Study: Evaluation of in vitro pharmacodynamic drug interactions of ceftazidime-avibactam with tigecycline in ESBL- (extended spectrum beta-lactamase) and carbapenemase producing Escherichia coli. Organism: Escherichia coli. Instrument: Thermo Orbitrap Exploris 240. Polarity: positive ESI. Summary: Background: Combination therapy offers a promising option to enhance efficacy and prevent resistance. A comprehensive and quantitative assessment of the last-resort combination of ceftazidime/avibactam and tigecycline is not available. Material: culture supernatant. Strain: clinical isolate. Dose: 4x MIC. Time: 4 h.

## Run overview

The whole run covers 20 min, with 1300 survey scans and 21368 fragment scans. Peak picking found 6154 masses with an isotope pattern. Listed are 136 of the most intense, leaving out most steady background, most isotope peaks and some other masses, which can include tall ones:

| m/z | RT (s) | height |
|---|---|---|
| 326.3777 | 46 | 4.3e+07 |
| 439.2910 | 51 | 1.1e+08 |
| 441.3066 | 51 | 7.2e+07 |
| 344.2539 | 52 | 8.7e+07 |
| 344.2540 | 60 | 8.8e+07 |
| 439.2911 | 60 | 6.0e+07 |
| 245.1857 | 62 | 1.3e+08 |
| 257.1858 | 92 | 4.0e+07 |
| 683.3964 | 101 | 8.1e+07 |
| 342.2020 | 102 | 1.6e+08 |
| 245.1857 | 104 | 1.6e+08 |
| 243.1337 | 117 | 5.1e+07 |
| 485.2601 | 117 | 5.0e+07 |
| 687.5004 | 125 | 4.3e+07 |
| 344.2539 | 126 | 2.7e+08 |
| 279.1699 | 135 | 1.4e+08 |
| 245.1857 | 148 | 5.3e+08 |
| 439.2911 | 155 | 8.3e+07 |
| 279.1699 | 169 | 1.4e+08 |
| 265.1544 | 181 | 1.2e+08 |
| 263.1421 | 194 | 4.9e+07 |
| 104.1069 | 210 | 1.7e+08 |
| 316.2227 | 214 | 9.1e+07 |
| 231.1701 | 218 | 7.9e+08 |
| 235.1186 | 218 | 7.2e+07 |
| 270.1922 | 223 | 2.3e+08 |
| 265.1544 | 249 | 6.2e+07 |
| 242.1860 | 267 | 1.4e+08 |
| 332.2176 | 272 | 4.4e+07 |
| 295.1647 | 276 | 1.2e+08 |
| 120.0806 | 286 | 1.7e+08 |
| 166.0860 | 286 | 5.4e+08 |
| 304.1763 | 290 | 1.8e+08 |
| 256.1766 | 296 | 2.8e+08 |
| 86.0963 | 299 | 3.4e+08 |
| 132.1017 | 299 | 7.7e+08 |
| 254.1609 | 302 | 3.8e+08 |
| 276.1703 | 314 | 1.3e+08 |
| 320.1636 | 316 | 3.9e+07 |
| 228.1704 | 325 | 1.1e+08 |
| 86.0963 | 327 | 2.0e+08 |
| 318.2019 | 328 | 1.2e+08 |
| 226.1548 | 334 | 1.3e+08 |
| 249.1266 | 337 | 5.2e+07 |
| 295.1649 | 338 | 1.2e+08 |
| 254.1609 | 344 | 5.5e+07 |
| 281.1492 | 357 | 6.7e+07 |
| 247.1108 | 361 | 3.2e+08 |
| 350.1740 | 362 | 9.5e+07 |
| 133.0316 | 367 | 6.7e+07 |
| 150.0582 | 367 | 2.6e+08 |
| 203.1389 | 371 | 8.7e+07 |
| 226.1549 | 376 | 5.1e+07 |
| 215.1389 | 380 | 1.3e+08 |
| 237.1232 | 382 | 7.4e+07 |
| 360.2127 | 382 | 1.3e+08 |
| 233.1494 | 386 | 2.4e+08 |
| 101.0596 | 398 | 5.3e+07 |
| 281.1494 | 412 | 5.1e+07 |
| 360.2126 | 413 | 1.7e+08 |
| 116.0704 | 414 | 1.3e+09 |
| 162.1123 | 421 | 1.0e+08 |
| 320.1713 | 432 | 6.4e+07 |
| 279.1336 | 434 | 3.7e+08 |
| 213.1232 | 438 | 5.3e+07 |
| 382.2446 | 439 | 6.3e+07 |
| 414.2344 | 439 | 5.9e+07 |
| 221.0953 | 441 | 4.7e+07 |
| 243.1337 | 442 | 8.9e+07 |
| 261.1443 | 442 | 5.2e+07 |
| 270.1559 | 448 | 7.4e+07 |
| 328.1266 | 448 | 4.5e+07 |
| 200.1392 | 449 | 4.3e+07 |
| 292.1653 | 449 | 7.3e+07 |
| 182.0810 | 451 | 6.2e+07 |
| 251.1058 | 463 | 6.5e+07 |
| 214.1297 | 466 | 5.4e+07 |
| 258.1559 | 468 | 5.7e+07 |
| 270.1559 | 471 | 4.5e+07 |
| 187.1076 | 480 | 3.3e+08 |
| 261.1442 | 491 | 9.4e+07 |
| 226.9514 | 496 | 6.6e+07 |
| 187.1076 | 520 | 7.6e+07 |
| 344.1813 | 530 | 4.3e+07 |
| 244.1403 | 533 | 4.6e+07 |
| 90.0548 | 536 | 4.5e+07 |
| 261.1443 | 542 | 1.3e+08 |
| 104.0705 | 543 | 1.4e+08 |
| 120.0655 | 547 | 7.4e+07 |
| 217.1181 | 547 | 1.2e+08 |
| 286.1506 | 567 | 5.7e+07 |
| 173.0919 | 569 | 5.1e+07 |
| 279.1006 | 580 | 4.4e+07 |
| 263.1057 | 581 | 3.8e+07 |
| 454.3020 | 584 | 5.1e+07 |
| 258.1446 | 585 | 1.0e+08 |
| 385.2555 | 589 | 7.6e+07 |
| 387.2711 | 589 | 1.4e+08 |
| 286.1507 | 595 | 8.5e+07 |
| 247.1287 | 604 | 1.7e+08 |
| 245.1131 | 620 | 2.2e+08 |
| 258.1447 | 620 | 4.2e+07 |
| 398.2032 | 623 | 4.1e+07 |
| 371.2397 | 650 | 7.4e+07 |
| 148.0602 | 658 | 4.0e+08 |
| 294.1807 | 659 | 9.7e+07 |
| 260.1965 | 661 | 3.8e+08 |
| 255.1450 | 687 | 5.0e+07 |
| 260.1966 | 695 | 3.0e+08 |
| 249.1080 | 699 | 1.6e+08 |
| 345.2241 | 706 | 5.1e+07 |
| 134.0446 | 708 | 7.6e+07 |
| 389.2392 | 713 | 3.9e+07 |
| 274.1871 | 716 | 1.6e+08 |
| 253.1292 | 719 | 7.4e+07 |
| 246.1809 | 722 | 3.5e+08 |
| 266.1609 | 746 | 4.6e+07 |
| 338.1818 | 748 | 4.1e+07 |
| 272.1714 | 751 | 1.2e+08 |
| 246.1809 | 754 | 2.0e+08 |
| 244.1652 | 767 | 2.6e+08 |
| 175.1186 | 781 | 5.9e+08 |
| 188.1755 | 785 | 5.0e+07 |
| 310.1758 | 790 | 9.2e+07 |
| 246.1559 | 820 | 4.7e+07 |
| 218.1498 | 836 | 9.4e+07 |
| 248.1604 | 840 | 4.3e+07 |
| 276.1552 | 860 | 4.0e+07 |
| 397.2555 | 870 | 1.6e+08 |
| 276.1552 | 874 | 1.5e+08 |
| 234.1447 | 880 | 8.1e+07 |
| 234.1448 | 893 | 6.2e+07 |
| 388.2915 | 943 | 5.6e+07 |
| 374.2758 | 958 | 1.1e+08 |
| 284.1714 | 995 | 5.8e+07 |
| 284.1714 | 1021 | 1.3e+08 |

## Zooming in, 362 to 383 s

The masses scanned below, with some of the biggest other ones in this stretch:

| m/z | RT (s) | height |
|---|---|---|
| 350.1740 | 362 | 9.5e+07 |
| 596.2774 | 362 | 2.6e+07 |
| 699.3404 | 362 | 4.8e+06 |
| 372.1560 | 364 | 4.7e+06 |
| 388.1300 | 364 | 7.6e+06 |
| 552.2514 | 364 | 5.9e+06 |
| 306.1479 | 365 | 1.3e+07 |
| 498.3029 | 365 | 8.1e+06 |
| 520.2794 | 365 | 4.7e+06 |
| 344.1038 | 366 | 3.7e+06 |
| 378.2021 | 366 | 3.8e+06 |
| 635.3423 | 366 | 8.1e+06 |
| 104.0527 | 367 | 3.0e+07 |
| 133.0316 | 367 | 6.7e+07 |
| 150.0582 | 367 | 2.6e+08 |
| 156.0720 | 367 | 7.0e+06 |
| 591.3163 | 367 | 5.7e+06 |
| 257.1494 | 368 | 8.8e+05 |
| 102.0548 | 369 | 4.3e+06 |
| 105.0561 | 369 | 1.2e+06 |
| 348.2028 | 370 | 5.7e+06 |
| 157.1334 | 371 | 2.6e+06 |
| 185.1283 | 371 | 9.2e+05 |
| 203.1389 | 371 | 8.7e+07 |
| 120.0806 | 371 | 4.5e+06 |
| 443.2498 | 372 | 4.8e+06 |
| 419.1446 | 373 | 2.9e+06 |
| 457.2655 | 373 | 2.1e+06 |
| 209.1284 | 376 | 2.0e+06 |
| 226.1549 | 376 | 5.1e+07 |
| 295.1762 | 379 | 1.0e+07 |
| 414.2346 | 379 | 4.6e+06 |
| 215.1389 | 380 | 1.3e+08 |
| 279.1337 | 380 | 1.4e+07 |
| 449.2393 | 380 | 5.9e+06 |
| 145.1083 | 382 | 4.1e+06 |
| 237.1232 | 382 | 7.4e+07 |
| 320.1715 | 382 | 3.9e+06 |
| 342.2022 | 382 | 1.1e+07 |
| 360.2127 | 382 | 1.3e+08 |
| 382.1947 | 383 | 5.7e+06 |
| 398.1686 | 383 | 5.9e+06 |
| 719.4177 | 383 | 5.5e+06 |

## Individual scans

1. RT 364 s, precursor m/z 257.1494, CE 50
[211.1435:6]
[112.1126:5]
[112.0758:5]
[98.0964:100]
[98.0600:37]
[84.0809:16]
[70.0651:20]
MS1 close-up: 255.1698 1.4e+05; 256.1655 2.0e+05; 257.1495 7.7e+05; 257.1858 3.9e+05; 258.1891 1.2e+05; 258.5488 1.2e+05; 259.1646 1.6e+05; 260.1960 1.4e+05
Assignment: Likely formula C12H20N2O4 ([M+H]+, ion C12H21N2O4+). Class: Carboxylic acids and derivatives.
Peak assignments: 70.0651 C4H8N+; 84.0809 C5H10N+; 98.0600 C5H8NO+; 98.0964 C6H12N+; 112.0758 C6H10NO+; 112.1126 C7H14N+; 211.1435 C11H19N2O2+ (CH2O2 lost)
Candidates for C12H20N2O4 [M+H]+, with the chance of each: CCC(C)C(NC(=O)CN1CCCC1=O)C(=O)O 10%; CC(C)CC(NC(=O)C1CCCN1C=O)C(=O)O (in silico) 6%; CCC(C)C(NC(=O)C1CCCN1C=O)C(=O)O (in silico) 5%; CC(C)CC(NC(=O)CN1CCCC1=O)C(=O)O 3%; none of these 76%

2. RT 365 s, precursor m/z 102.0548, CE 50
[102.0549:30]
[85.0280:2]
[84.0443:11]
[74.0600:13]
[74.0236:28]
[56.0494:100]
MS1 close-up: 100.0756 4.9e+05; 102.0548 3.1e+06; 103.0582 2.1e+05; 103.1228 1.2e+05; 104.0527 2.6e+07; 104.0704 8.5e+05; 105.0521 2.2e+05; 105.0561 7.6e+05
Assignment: Ion formula C4H8NO2+; adduct and structure open. Class: Carboxylic acids and derivatives. May be an in-source fragment.
Peak assignments: 56.0494 C3H6N+ (CH2O2 lost); 74.0236 C2H4NO2+ (C2H4 lost); 74.0600 C3H8NO+ (CO lost); 84.0443 C4H6NO+ (H2O lost); 102.0549 C4H8NO2+ precursor

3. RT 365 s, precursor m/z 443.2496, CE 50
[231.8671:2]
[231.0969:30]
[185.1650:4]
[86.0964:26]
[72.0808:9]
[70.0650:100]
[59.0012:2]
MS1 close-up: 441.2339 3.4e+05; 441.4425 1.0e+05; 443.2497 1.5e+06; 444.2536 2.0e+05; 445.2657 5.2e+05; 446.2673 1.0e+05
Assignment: Likely formula C20H34N4O7 ([M+H]+, ion C20H35N4O7+).
Peak assignments: 70.0650 C4H8N+; 72.0808 C4H10N+; 86.0964 C5H12N+; 185.1650 C10H21N2O+; 231.0969 C9H15N2O5+
Candidates for C20H34N4O7 [M+H]+, with the chance of each: CCC(C)C(N)C(=O)NC(C(=O)N1CCCC1C(=O)NC(CC(=O)O)C(=O)O)C(C)C (in silico) 8%; CCC(C)C(NC(=O)C(N)C(C)C)C(=O)N1CCCC1C(=O)NC(CC(=O)O)C(=O)O (in silico) 3%; none of these 89%

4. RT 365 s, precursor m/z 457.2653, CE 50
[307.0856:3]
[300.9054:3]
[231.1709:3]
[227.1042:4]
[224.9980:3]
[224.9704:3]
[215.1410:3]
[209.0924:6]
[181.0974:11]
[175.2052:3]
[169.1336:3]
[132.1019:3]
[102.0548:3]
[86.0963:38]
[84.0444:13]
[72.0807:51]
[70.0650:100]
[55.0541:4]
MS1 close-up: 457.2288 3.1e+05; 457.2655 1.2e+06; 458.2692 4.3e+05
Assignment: Ion formula C21H37N4O7+; adduct and structure open.
Peak assignments: 70.0650 C4H8N+; 72.0807 C4H10N+; 84.0444 C4H6NO+; 86.0963 C5H12N+; 181.0974 C9H13N2O2+; 209.0924 C10H13N2O3+

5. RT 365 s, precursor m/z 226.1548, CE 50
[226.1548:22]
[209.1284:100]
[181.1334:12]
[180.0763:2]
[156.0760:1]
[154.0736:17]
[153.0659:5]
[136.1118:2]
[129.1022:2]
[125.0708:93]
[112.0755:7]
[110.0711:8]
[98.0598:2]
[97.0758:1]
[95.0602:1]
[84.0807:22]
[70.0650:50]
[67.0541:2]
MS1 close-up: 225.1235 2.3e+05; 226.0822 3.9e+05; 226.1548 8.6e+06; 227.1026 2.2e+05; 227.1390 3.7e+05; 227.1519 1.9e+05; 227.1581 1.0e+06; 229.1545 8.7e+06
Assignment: Ion formula C11H20N3O2+; adduct and structure open.
Peak assignments: 70.0650 C4H8N+; 84.0807 C5H10N+; 110.0711 C5H8N3+; 112.0755 C6H10NO+; 125.0708 C6H9N2O+; 153.0659 C7H9N2O2+ (C4H11N lost); 154.0736 C7H10N2O2+•; 181.1334 C10H17N2O+ (CH3NO lost); 209.1284 C11H17N2O2+ (NH3 lost); 226.1548 C11H20N3O2+ precursor

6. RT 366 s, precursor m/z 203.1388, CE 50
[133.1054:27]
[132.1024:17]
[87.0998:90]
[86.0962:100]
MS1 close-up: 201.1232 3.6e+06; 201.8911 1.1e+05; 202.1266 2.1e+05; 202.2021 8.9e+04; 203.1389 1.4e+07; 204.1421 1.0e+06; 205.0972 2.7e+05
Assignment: Likely formula C9H18N2O3 ([M+H]+, ion C9H19N2O3+).
Peak assignments: 86.0962 C5H12N+; 132.1024 C6H14NO2+ (C3H5NO lost)
Candidates for C9H18N2O3 [M+H]+, with the chance of each: Ala-Leu, CC(C)CC(NC(=O)C(C)N)C(=O)O 16%; Ala-Ile, CCC(C)C(NC(=O)C(C)N)C(=O)O 5%; none of these 79%

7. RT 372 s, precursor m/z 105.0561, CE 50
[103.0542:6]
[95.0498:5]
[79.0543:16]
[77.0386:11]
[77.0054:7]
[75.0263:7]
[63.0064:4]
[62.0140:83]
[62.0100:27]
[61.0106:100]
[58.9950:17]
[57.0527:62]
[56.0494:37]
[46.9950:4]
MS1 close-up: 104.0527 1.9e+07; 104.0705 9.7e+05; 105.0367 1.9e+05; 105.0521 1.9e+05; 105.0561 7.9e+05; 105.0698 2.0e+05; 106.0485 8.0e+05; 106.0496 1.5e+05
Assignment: Ion formula C4H10NS+; adduct and structure open. The selected precursor is its M+1 isotope peak.

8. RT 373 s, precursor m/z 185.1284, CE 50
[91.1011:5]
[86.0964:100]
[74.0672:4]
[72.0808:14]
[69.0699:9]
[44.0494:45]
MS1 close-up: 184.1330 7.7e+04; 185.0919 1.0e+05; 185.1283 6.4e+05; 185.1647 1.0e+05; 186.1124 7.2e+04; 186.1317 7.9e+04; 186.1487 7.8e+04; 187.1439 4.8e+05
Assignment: Ion formula C9H17N2O2+; adduct and structure open.
Peak assignments: 44.0494 C2H6N+; 69.0699 C5H9+; 72.0808 C4H10N+; 86.0964 C5H12N+ (C4H5NO2 lost)
Candidates for C9H16N2O2 [M+H]+, with the chance of each: 3-methyl-6-(2-methylpropyl)piperazine-2,5-dione, CC(C)CC1NC(=O)C(C)NC1=O 9%; 3-[(2S)-Butan-2-yl]-6-methylpiperazine-2,5-dione, CCC(C)C1NC(=O)C(C)NC1=O 4%; none of these 87%

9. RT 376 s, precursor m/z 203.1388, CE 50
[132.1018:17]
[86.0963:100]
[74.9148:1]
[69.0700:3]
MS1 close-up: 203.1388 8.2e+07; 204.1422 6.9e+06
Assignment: Likely formula C9H18N2O3 ([M+H]+, ion C9H19N2O3+).
Peak assignments: 86.0963 C5H12N+; 132.1018 C6H14NO2+ (C3H5NO lost)
Candidates for C9H18N2O3 [M+H]+, with the chance of each: Ala-Ile, CCC(C)C(NC(=O)C(C)N)C(=O)O 24%; Ala-Leu, CC(C)CC(NC(=O)C(C)N)C(=O)O 4%; none of these 72%

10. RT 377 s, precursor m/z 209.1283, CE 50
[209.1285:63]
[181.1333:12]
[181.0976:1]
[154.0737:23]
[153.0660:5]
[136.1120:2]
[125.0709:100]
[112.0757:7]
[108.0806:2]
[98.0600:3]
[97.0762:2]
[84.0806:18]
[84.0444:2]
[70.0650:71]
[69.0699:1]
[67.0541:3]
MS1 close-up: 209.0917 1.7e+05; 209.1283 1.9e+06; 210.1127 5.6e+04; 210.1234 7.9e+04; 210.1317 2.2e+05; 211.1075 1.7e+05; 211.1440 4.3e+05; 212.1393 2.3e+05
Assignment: Ion formula C11H17N2O2+; adduct and structure open.
Peak assignments: 70.0650 C4H8N+; 84.0806 C5H10N+; 112.0757 C6H10NO+ (C5H7NO lost); 125.0709 C6H9N2O+ (C5H8O lost); 153.0660 C7H9N2O2+ (C4H8 lost); 154.0737 C7H10N2O2+•; 181.1333 C10H17N2O+ (CO lost); 209.1285 C11H17N2O2+ precursor

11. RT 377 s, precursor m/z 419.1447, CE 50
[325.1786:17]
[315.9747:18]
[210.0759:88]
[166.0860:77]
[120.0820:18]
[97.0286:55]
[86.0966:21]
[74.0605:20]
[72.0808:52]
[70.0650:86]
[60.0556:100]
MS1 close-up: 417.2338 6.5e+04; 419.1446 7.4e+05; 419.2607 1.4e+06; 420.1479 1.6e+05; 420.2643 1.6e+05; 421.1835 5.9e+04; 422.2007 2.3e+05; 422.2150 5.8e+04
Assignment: The ion at 210.0759 would be the monomer if this is a proton-bound dimer. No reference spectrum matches. No formula scored well. By mass alone: 97.0286 C5H5O2+, 86.0966 C5H12N+, 72.0808 C4H10N+, 70.0650 C4H8N+. Possible markers: 86.0966 (leucine or isoleucine immonium), 70.0650 (proline immonium). The spectrum may be mixed.

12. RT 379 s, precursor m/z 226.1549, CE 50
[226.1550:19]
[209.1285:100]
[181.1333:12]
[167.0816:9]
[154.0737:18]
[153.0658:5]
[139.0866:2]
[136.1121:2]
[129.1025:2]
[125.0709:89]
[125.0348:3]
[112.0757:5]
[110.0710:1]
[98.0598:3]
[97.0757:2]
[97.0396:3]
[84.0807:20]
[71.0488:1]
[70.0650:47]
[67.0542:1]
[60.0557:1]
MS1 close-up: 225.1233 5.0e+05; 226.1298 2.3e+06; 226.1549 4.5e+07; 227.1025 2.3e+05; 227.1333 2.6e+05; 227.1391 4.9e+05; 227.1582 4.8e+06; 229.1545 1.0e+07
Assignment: Ion formula C11H20N3O2+; adduct and structure open. Class: Carboxylic acids and derivatives. May be an in-source fragment.
Peak assignments: 70.0650 C4H8N+; 84.0807 C5H10N+; 112.0757 C6H10NO+; 125.0709 C6H9N2O+; 153.0658 C7H9N2O2+ (C4H11N lost); 154.0737 C7H10N2O2+•; 167.0816 C8H11N2O2+ (C3H9N lost); 181.1333 C10H17N2O+ (CH3NO lost); 209.1285 C11H17N2O2+ (NH3 lost); 226.1550 C11H20N3O2+ precursor

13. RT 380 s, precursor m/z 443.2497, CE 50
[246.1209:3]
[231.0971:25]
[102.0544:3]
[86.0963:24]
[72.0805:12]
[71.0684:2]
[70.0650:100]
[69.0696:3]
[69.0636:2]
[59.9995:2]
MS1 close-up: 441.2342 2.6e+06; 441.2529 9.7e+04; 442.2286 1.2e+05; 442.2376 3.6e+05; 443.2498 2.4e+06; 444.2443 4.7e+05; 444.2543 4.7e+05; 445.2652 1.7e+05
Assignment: Likely formula C20H34N4O7 ([M+H]+, ion C20H35N4O7+).
Peak assignments: 70.0650 C4H8N+; 72.0805 C4H10N+; 86.0963 C5H12N+; 231.0971 C9H15N2O5+
Candidates for C20H34N4O7 [M+H]+, with the chance of each: CCC(C)C(N)C(=O)NC(C(=O)N1CCCC1C(=O)NC(CC(=O)O)C(=O)O)C(C)C (in silico) 8%; CCC(C)C(NC(=O)C(N)C(C)C)C(=O)N1CCCC1C(=O)NC(CC(=O)O)C(=O)O (in silico) 3%; none of these 89%

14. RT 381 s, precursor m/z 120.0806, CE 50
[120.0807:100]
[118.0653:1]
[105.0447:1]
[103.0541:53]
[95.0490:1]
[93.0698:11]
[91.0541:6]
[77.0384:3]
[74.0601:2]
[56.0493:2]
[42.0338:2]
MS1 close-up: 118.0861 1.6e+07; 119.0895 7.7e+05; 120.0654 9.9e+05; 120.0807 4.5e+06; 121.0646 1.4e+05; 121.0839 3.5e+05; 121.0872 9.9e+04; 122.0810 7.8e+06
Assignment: Ion formula C8H10N+; adduct and structure open. May be an in-source fragment.
Peak assignments: 56.0493 C3H6N+ (C5H4 lost); 77.0384 C6H5+ (C2H5N lost); 91.0541 C7H7+ (CH3N lost); 93.0698 C7H9+ (HCN lost); 103.0541 C8H7+ (NH3 lost); 120.0807 C8H10N+ precursor

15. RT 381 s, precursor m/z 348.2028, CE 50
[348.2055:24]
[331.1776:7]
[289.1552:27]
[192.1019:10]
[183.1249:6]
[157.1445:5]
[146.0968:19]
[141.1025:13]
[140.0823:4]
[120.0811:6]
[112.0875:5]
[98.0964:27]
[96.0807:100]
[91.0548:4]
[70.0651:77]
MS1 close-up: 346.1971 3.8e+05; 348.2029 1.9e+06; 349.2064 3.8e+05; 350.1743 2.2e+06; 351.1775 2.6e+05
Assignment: Ion formula C17H26N5O3+; adduct and structure open. Class: Carboxylic acids and derivatives.
Peak assignments: 70.0651 C4H8N+; 96.0807 C6H10N+; 98.0964 C6H12N+; 112.0875 C5H10N3+; 120.0811 C8H10N+; 141.1025 C7H13N2O+; 146.0968 C10H12N+; 157.1445 C7H17N4+; 192.1019 C11H14NO2+; 289.1552 C16H21N2O3+ (CH5N3 lost); 348.2055 C17H26N5O3+ precursor

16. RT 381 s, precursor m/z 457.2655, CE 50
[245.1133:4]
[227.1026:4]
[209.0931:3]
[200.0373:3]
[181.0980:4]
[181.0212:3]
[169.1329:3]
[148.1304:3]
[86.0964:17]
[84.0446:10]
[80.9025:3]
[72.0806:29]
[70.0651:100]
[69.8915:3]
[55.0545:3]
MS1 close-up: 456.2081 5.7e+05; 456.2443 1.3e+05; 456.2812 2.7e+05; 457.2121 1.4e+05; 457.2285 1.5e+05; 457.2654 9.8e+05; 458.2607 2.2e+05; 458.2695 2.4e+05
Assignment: Ion formula C21H37N4O7+; adduct and structure open.
Peak assignments: 70.0651 C4H8N+; 72.0806 C4H10N+; 84.0446 C4H6NO+; 86.0964 C5H12N+; 181.0980 C9H13N2O2+

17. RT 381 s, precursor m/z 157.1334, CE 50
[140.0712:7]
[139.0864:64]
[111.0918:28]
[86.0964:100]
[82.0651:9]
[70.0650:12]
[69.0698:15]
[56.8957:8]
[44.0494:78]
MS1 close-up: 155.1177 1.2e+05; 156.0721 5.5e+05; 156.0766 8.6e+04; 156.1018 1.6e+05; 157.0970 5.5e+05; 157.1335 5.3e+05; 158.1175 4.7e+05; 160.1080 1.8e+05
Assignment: Likely formula C8H16N2O ([M+H]+, ion C8H17N2O+). The spectrum may be mixed.
Peak assignments: 44.0494 C2H6N+; 69.0698 C5H9+ (C3H8N2O lost); 70.0650 C4H8N+ (C4H9NO lost); 82.0651 C5H8N+ (C3H9NO lost); 86.0964 C5H12N+ (C3H5NO lost); 111.0918 C6H11N2+ (C2H6O lost)
Candidates for C8H16N2O [M+H]+, with the chance of each: 2-amino-N-cyclopentylpropanamide, CC(N)C(=O)NC1CCCC1 12%; 2-amino-1-piperidin-1-ylpropan-1-one, CC(N)C(=O)N1CCCCC1 4%; none of these 84%

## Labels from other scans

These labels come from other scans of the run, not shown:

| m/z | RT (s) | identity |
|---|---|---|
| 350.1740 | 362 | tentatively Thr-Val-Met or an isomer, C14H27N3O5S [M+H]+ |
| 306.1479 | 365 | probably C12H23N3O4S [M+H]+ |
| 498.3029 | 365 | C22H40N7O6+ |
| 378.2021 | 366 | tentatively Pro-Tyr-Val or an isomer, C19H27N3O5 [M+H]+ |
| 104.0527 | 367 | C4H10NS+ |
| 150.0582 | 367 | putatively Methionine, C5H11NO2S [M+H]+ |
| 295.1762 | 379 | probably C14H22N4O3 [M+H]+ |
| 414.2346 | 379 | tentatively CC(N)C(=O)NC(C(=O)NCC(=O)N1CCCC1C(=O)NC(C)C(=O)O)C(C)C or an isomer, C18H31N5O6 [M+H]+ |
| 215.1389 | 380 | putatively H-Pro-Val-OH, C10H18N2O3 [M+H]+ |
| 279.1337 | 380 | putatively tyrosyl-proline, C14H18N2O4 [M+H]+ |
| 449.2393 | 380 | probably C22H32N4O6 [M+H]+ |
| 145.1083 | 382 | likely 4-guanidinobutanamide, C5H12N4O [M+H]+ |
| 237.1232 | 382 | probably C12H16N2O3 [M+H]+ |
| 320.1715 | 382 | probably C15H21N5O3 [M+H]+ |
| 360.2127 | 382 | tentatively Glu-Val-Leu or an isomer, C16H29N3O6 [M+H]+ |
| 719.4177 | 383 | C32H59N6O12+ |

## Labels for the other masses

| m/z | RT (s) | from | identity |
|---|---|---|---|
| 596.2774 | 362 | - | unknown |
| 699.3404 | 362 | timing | probably [2M+H]+ of the molecule that gives 350.1740 (tentatively Thr-Val-Met or an isomer) |
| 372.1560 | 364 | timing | probably [M+Na]+ of the molecule that gives 350.1740 (tentatively Thr-Val-Met or an isomer) |
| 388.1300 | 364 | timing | probably [M+K]+ of the molecule that gives 350.1740 (tentatively Thr-Val-Met or an isomer) |
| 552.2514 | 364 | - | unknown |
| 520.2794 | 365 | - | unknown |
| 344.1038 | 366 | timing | probably [M+K]+ of the molecule that gives 306.1479 (C12H23N3O4S) |
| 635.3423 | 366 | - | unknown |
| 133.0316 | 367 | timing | probably [M+H-NH3]+ of the molecule that gives 150.0582 (putatively Methionine) |
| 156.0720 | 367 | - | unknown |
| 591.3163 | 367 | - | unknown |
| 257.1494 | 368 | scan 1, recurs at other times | probably C12H20N2O4 [M+H]+ (perhaps background, or a peak's tail) |
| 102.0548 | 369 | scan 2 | C4H8NO2+ |
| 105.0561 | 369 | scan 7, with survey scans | probably an isotope peak of 102.0548 |
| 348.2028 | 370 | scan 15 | C17H26N5O3+ |
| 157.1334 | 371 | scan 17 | probably C8H16N2O [M+H]+ (the spectrum may be mixed) |
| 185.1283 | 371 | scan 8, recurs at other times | C9H17N2O2+ (perhaps background, or a peak's tail) |
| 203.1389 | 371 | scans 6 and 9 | probably C9H18N2O3 [M+H]+ |
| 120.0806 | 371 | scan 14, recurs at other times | C8H10N+ (perhaps background, or a peak's tail) |
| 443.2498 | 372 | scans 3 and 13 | probably C20H34N4O7 [M+H]+ |
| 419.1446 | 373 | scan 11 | unknown |
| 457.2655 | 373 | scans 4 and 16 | C21H37N4O7+ |
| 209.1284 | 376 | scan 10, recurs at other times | C11H17N2O2+ (perhaps background, or a peak's tail) |
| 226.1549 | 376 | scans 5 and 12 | C11H20N3O2+ |
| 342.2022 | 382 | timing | probably [M+H-H2O]+ of the molecule that gives 360.2127 (tentatively Glu-Val-Leu or an isomer) |
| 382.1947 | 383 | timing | probably [M+Na]+ of the molecule that gives 360.2127 (tentatively Glu-Val-Leu or an isomer) |
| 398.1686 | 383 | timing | probably [M+K]+ of the molecule that gives 360.2127 (tentatively Glu-Val-Leu or an isomer) |

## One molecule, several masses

- At 362 s, 4 masses probably come from one molecule, tentatively Thr-Val-Met or an isomer (C14H27N3O5S): 350.1740 [M+H]+, 372.1560 [M+Na]+, 388.1300 [M+K]+ and 699.3404 [2M+H]+.
- At 365 s, 2 masses probably come from one molecule, C12H23N3O4S: 306.1479 [M+H]+ and 344.1038 [M+K]+.
- At 367 s, 2 masses probably come from one molecule, putatively Methionine (C5H11NO2S): 150.0582 [M+H]+ and 133.0316 [M+H-NH3]+.
- At 382 s, 4 masses probably come from one molecule, tentatively Glu-Val-Leu or an isomer (C16H29N3O6): 360.2127 [M+H]+, 382.1947 [M+Na]+, 398.1686 [M+K]+ and 342.2022 [M+H-H2O]+.